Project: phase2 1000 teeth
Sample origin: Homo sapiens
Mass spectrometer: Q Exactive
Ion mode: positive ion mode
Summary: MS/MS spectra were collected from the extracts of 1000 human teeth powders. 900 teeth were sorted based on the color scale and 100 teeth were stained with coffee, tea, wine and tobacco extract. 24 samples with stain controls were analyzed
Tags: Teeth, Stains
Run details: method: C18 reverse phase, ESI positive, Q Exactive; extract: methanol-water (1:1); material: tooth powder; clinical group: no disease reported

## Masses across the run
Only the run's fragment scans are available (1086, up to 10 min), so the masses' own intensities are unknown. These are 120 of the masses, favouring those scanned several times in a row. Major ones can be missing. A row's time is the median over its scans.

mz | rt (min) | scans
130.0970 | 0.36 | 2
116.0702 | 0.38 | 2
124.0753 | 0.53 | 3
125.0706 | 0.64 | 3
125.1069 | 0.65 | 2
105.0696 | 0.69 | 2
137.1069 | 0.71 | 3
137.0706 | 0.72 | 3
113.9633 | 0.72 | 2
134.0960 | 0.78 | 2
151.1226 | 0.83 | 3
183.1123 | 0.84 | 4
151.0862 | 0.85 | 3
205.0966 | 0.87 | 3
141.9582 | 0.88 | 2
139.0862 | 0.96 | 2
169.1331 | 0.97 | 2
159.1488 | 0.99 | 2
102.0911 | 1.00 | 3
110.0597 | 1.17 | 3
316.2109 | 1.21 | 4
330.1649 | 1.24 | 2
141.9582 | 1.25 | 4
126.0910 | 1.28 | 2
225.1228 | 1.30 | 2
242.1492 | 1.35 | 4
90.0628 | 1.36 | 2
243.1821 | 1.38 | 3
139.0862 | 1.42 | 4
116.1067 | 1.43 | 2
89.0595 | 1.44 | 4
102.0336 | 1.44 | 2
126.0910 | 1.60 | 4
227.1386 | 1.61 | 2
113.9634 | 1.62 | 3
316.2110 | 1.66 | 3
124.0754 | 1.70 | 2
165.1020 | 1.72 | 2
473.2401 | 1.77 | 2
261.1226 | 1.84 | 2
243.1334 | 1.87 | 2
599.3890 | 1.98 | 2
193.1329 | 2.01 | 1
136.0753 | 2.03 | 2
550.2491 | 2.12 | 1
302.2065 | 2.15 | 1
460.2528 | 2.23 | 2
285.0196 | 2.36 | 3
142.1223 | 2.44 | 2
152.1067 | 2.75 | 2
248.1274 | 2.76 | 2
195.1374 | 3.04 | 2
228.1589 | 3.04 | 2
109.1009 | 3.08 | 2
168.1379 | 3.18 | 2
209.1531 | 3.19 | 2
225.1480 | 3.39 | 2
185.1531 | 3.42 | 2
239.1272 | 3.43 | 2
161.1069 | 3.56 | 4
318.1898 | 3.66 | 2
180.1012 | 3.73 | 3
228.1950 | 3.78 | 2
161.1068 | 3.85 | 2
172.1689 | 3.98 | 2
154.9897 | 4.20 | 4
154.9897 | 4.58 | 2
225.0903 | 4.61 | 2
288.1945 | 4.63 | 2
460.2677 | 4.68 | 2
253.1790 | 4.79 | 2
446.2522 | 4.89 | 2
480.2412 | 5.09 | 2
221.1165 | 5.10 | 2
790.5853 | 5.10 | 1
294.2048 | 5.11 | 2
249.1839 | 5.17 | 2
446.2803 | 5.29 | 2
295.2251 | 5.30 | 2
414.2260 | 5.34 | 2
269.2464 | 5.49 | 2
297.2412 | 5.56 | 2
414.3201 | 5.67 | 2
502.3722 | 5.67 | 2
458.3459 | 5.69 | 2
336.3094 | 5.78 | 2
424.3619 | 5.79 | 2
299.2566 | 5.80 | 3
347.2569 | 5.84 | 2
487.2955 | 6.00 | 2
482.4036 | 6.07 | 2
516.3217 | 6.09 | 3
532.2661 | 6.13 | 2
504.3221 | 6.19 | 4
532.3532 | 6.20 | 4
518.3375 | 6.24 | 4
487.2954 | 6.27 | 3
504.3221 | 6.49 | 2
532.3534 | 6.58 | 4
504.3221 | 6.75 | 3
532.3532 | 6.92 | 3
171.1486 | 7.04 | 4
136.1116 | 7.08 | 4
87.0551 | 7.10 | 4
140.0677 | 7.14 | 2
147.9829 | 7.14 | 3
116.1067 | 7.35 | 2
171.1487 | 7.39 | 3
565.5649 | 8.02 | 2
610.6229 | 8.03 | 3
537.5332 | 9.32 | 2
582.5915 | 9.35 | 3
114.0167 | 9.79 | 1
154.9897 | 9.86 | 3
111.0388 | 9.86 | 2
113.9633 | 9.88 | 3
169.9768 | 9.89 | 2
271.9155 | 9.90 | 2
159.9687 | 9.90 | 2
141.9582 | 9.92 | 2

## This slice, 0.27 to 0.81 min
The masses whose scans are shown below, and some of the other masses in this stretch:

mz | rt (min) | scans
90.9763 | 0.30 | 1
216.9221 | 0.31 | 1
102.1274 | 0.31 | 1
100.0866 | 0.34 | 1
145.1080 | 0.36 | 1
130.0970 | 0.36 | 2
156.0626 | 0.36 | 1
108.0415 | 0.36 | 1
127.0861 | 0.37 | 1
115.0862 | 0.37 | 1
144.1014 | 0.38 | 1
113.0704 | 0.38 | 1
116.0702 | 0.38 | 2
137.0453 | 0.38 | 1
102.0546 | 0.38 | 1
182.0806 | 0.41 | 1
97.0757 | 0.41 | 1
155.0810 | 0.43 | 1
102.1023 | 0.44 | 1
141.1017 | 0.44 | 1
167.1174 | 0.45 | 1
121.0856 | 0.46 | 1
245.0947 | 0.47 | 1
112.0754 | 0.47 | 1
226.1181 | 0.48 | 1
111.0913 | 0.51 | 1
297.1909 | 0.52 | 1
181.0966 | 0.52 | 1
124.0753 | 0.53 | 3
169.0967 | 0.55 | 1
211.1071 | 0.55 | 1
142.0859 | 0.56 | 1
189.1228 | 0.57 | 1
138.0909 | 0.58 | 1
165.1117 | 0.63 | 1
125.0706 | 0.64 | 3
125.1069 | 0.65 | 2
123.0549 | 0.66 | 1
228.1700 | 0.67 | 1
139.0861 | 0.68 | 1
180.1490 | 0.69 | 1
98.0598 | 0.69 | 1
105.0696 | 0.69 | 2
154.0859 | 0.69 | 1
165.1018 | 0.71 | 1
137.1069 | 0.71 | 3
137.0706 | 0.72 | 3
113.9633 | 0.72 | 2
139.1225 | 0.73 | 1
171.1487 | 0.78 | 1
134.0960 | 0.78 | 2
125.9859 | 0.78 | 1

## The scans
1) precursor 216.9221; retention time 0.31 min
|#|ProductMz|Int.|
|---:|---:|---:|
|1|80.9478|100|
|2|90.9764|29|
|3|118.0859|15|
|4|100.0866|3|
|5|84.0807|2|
Likely salt cluster ion: C2O2ClF3Na3+.

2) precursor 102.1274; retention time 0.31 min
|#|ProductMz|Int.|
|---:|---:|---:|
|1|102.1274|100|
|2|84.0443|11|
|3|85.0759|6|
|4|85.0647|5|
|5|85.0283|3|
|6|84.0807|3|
Tentative composition C6H16N+.

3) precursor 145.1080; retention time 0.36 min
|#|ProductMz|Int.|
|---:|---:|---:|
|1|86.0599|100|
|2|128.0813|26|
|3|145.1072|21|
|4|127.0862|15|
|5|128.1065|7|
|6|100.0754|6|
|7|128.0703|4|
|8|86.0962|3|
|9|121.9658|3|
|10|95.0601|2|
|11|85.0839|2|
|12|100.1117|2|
[M+H]+ of C5H12N4O, probably 4-guanidinobutanamide, NC(=O)CCCN=C(N)N. Likely class: Carboxylic acids and derivatives.
Peak formulas, by exact mass: 86.0599 C4H8NO+ (piece *CCCC(N)=O) | 128.0813 C5H10N3O+ (NH3 lost) | 145.1072 C5H13N4O+ (precursor)
Structure candidates for C5H12N4O [M+H]+, most likely first: 4-guanidinobutanamide, NC(=O)CCCN=C(N)N: 85% | 4-(hydrazinylmethylideneamino)butanamide, NN=CNCCCC(N)=O: 4% | other: 11%

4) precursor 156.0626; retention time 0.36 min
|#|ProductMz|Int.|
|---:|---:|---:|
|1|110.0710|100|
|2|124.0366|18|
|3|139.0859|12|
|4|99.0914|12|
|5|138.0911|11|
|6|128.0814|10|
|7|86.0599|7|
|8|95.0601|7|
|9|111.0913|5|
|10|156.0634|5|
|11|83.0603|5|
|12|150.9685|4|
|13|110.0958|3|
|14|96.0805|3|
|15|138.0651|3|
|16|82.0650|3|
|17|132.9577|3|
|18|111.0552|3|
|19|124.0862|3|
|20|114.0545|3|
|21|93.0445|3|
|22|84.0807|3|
Tentative composition C5H11NNaO3+. Another ion of the same compound would help confirm this.

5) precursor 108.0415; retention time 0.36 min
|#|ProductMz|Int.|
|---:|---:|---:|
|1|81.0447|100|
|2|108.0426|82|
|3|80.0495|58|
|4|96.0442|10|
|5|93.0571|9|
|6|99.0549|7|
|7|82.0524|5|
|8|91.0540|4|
No confident formula. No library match.

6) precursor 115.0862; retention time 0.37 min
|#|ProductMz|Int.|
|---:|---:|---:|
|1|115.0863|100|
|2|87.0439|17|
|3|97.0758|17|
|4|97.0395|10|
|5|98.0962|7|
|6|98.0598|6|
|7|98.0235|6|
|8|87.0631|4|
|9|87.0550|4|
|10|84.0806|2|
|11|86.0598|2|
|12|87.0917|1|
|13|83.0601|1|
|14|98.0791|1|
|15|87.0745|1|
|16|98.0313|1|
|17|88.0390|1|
Likely formula C5H10N2O ([M+H]+, ion C5H11N2O+).

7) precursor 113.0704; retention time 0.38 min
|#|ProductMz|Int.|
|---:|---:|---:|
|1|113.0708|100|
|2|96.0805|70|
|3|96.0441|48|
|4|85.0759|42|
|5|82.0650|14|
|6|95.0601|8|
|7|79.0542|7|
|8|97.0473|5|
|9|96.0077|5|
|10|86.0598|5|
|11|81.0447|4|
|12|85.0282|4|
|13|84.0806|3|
Likely formula C5H8N2O ([M+H]+, ion C5H9N2O+).
Peak formulas, by exact mass: 81.0447 C4H5N2+ (CH4O lost) | 85.0759 C4H9N2+ (CO lost) | 86.0598 C4H8NO+ (HCN lost) | 95.0601 C5H7N2+ (H2O lost) | 96.0441 C5H6NO+ (NH3 lost) | 113.0708 C5H9N2O+ (precursor)
Structure candidates for C5H8N2O [M+H]+, most likely first: 5-imino-1-methylpyrrolidin-2-one, CN1C(=N)CCC1=O: 4% | 3-iminopiperidin-2-one, N=C1CCCNC1=O: 4% | 6-Methyl-2,3,4,5-tetrahydropyridazin-3-one, CC1=NNC(=O)CC1: 3% | other: 89%

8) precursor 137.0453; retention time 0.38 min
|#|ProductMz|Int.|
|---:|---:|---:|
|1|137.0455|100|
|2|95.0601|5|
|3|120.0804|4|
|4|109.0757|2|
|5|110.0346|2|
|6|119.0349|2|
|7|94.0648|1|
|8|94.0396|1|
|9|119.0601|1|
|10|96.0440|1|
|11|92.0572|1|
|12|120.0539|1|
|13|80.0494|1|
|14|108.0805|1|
Ion formula C5H5N4O+; adduct and structure open.

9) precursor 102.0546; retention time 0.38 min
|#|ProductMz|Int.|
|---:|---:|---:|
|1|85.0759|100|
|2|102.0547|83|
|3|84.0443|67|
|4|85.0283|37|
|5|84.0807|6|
Likely formula C4H7NO2 ([M+H]+, ion C4H8NO2+).
Peak formulas, by exact mass: 84.0443 C4H6NO+ (H2O lost) | 85.0283 C4H5O2+ (NH3 lost) | 102.0547 C4H8NO2+ (precursor)
Structure candidates, most likely first: 4-aminobut-2-enoic acid, NCC=CC(=O)O as [M+H]+: 8% | .gamma.-Amino-.beta.-hydroxybutyric acid, NCC(O)CC(=O)O as [M+H-H2O]+: 6% | 2-aminocyclopropane-1-carboxylic acid, NC1CC1C(=O)O as [M+H]+: 4% | other: 82%

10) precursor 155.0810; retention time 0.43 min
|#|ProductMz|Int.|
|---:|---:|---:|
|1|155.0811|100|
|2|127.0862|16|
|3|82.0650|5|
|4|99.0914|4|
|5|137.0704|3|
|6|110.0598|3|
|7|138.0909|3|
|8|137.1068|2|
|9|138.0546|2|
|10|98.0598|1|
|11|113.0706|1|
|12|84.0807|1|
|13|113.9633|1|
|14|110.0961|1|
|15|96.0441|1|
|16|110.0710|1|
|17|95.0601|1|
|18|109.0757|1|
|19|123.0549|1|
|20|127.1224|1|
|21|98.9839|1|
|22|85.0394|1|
[M+H]+ of C7H10N2O2; probably Cyclo-prolylglycine, O=C1NCC(=O)N2CCCC12 or a near isomer. Likely class: Carboxylic acids and derivatives.
Peak formulas, by exact mass: 82.0650 C5H8N+ (C2H3NO2 lost) | 84.0807 C5H10N+ (C2HNO2 lost) | 95.0601 C5H7N2+ (C2H4O2 lost) | 96.0441 C5H6NO+ (C2H5NO lost) | 98.0598 C5H8NO+ (C2H3NO lost) | 99.0914 C5H11N2+ (C2O2 lost) | 109.0757 C6H9N2+ (CH2O2 lost) | 110.0598 C6H8NO+ (CH3NO lost) | 113.0706 C5H9N2O+ (C2H2O lost) | 123.0549 C6H7N2O+ (CH4O lost) | 127.0862 C6H11N2O+ (CO lost) | 137.0704 C7H9N2O+ (H2O lost) | 138.0546 C7H8NO2+ (NH3 lost) | 155.0811 C7H11N2O2+ (precursor)

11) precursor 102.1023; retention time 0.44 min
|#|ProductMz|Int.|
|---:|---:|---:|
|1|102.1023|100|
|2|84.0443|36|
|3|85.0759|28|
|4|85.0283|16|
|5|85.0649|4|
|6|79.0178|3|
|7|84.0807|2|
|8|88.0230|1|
Likely formula C4H11N3 ([M+H]+, ion C4H12N3+).

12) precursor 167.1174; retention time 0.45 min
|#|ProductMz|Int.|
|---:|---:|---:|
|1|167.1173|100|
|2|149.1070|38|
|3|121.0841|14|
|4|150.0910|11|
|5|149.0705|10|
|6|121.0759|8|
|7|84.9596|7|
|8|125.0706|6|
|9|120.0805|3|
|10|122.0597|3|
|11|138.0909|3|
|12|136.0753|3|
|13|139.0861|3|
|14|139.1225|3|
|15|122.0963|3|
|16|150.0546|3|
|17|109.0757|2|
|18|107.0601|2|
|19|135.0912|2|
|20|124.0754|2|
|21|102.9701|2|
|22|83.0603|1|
Likely formula C9H14N2O ([M+H]+, ion C9H15N2O+).
Peak formulas, by exact mass: 107.0601 C6H7N2+ (C3H8O lost) | 109.0757 C6H9N2+ (C3H6O lost) | 120.0805 C8H10N+ (CH5NO lost) | 121.0759 C7H9N2+ (C2H6O lost) | 122.0597 C7H8NO+ (C2H7N lost) | 122.0963 C8H12N+ (CH3NO lost) | 124.0754 C7H10NO+ (C2H5N lost) | 125.0706 C6H9N2O+ (C3H6 lost) | 135.0912 C8H11N2+ (CH4O lost) | 136.0753 C8H10NO+ (CH5N lost) | 138.0909 C8H12NO+ (CH3N lost) | 139.0861 C7H11N2O+ (C2H4 lost) | 139.1225 C8H15N2+ (CO lost) | 149.1070 C9H13N2+ (H2O lost) | 150.0910 C9H12NO+ (NH3 lost) | 167.1173 C9H15N2O+ (precursor)

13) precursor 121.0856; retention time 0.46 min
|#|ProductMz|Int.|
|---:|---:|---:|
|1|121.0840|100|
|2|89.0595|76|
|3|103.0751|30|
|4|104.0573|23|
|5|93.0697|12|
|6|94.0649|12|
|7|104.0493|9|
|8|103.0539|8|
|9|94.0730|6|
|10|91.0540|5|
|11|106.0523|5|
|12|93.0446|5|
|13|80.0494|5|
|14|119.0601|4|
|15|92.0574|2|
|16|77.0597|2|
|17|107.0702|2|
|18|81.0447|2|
Neutral losses: H2O to 103.0751, CH4O to 89.0595. Formula candidates: C5H13O3+, score 0.79. The first would be C5H12O3 as [M+H]+. Assuming C5H13O3+: assigned ions: 103.0751 C5H11O2+, 89.0595 C4H9O2+. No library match.

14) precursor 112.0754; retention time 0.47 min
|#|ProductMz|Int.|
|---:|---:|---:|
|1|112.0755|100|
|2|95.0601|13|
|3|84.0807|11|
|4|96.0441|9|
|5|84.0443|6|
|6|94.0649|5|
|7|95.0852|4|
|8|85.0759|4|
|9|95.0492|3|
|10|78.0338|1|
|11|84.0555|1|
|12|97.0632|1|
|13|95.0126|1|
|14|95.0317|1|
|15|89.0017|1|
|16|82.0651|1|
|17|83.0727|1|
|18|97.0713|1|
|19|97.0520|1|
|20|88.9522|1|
Ion formula C6H10NO+; adduct and structure open.
Peak formulas, by exact mass: 78.0338 C5H4N+ | 82.0651 C5H8N+ (CH2O lost) | 84.0443 C4H6NO+ (C2H4 lost) | 84.0807 C5H10N+ (CO lost) | 94.0649 C6H8N+ (H2O lost) | 95.0492 C6H7O+ (NH3 lost) | 96.0441 C5H6NO+ (CH4 lost) | 112.0755 C6H10NO+ (precursor)

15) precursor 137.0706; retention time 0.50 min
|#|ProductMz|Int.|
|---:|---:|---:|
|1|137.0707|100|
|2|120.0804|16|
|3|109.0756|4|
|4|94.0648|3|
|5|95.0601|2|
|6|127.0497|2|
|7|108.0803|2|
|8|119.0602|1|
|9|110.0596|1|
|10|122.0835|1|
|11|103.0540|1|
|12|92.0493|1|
Ion formula C7H9N2O+; adduct and structure open.

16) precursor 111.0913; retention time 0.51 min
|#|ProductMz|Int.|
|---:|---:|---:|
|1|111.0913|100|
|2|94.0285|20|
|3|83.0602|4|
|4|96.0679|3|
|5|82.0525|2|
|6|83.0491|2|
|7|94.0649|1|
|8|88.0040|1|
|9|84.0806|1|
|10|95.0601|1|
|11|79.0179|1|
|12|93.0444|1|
Ion formula C6H11N2+; adduct and structure open.

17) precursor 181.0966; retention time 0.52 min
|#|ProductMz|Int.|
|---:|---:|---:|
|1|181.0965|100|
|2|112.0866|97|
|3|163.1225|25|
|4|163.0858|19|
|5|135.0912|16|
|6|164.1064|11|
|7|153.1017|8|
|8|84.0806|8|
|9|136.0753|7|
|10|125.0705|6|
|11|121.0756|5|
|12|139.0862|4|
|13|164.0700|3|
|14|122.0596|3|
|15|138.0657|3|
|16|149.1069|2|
Ion formula C9H13N2O2+; adduct and structure open.

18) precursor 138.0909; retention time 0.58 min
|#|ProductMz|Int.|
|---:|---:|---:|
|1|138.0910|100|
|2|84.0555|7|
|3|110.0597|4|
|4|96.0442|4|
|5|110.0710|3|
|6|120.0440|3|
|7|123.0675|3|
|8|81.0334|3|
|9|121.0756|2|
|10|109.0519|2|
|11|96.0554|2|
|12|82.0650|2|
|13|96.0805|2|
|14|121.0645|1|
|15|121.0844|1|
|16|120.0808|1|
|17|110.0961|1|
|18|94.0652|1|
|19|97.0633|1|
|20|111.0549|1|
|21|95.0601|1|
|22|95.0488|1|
Likely formula C8H11NO ([M+H]+, ion C8H12NO+).
Peak formulas, by exact mass: 81.0334 C5H5O+ (C3H7N lost) | 82.0650 C5H8N+ (C3H4O lost) | 94.0652 C6H8N+ (C2H4O lost) | 95.0488 C6H7O+ (C2H5N lost) | 96.0442 C5H6NO+ (C3H6 lost) | 96.0805 C6H10N+ (C2H2O lost) | 109.0519 C6H7NO+• | 110.0597 C6H8NO+ (C2H4 lost) | 110.0961 C7H12N+ (CO lost) | 120.0808 C8H10N+ (H2O lost) | 121.0645 C8H9O+ (NH3 lost) | 123.0675 C7H9NO+• | 138.0910 C8H12NO+ (precursor)

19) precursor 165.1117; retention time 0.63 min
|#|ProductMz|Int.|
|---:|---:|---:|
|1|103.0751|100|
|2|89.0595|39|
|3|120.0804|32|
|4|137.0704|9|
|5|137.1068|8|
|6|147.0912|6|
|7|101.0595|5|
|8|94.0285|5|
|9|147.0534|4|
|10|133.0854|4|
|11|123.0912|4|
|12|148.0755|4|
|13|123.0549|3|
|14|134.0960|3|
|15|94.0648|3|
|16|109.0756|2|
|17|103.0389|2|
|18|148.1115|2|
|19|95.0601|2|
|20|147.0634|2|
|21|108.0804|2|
Fragments with one fitting formula: 137.1068 C8H13N2+, 120.0804 C8H10N+, 103.0751 C5H11O2+, 89.0595 C4H9O2+. Commonly read as 120.0804 (phenylalanine immonium), 89.0595 (polyethylene glycol unit), though other structures fit. No confident formula. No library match.

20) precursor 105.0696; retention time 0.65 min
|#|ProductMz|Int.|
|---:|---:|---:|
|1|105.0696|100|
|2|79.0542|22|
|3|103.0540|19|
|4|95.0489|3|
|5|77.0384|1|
Ion formula C8H9+; adduct and structure open.

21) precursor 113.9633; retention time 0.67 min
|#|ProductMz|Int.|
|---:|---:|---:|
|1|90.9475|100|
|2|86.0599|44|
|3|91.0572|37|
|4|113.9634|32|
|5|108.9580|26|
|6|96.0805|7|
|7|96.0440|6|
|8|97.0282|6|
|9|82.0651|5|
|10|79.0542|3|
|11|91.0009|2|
No confident formula. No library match.

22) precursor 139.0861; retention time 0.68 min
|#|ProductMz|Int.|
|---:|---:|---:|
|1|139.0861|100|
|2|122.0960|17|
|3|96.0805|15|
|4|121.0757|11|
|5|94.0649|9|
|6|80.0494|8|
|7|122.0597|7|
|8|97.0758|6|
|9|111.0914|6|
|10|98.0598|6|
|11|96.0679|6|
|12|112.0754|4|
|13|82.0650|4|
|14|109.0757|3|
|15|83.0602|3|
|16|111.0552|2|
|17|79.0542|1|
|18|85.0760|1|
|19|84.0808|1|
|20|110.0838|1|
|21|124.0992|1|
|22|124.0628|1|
Ion formula C7H11N2O+; adduct and structure open.
Peak formulas, by exact mass: 79.0542 C6H7+ (CH4N2O lost) | 80.0494 C5H6N+ (C2H5NO lost) | 82.0650 C5H8N+ (C2H3NO lost) | 83.0602 C4H7N2+ (C3H4O lost) | 84.0808 C5H10N+ (C2HNO lost) | 85.0760 C4H9N2+ (C3H2O lost) | 94.0649 C6H8N+ (CH3NO lost) | 96.0805 C6H10N+ (HNCO lost) | 97.0758 C5H9N2+ (C2H2O lost) | 98.0598 C5H8NO+ (C2H3N lost) | 109.0757 C6H9N2+ (CH2O lost) | 111.0552 C5H7N2O+ (C2H4 lost) | 111.0914 C6H11N2+ (CO lost) | 112.0754 C6H10NO+ (HCN lost) | 121.0757 C7H9N2+ (H2O lost) | 122.0597 C7H8NO+ (NH3 lost) | 139.0861 C7H11N2O+ (precursor)

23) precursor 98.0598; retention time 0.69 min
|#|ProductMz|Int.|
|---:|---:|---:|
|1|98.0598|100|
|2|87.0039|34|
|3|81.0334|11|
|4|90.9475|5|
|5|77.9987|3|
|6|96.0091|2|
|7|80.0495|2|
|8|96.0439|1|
Ion formula C5H8NO+; adduct and structure open.

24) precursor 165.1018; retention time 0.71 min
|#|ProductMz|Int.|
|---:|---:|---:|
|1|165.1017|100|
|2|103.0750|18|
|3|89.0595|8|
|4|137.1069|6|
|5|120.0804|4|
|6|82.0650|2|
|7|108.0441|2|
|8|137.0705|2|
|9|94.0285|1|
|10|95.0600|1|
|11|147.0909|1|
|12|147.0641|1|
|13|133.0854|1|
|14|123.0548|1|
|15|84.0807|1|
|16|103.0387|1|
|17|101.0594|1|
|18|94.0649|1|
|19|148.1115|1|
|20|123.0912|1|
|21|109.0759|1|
Tentative composition C9H13N2O+.

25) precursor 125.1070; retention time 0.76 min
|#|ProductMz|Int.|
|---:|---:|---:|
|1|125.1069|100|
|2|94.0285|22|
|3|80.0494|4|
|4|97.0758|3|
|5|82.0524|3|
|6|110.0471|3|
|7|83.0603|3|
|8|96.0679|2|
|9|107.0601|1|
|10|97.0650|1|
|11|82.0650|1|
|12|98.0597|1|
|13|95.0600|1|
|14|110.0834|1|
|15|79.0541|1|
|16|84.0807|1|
Ion formula C7H13N2+; adduct and structure open.

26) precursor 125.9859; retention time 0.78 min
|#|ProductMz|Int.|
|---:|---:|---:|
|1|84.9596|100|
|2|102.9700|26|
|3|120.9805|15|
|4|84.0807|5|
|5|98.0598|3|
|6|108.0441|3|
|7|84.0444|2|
Likely calcium adduct ion: CaC3H4NO2+.

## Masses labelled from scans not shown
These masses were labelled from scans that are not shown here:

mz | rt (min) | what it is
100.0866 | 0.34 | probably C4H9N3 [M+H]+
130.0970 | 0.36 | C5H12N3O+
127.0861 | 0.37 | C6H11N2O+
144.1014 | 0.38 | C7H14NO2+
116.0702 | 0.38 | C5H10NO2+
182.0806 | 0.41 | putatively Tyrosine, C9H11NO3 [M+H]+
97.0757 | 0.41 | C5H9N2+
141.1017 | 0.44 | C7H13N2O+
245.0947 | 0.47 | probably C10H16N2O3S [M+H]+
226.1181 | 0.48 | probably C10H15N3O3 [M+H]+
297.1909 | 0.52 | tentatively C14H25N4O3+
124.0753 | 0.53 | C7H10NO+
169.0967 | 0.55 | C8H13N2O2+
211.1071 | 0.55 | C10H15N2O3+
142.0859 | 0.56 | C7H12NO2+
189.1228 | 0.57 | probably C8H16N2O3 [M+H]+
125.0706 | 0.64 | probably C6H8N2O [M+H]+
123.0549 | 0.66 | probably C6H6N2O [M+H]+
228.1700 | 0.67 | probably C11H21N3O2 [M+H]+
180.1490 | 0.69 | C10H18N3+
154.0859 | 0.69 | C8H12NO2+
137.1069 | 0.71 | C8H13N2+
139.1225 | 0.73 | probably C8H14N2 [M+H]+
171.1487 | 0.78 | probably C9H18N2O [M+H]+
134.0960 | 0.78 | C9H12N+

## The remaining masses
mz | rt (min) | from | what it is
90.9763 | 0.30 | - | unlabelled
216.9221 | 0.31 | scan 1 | probably a salt cluster ion
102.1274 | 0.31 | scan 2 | tentatively C6H16N+
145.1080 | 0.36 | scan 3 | likely 4-guanidinobutanamide, C5H12N4O [M+H]+
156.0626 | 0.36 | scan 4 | tentatively C5H11NNaO3+
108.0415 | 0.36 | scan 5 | unlabelled
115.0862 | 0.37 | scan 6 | probably C5H10N2O [M+H]+
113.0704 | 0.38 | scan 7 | probably C5H8N2O [M+H]+
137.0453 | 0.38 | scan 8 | probably C5H5N4O+
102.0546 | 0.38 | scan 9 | probably C4H7NO2 [M+H]+
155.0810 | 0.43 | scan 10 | likely Cyclo-prolylglycine or an isomer, C7H10N2O2 [M+H]+
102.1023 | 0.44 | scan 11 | probably C4H11N3 [M+H]+
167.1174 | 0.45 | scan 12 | probably C9H14N2O [M+H]+
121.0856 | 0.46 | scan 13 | unlabelled
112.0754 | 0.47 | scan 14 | C6H10NO+
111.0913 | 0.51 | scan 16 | probably C6H11N2+
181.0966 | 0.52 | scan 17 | probably C9H13N2O2+
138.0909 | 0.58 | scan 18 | probably C8H11NO [M+H]+
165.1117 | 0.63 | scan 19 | unlabelled
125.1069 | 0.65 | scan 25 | probably C7H13N2+
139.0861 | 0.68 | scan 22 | C7H11N2O+
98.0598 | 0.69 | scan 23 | probably C5H8NO+
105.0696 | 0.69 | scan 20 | probably C8H9+
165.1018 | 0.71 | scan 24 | tentatively C9H13N2O+
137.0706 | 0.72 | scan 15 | probably C7H9N2O+
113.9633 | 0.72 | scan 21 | unlabelled
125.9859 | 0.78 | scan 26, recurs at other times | probably a calcium adduct ion (perhaps background, or a peak's tail)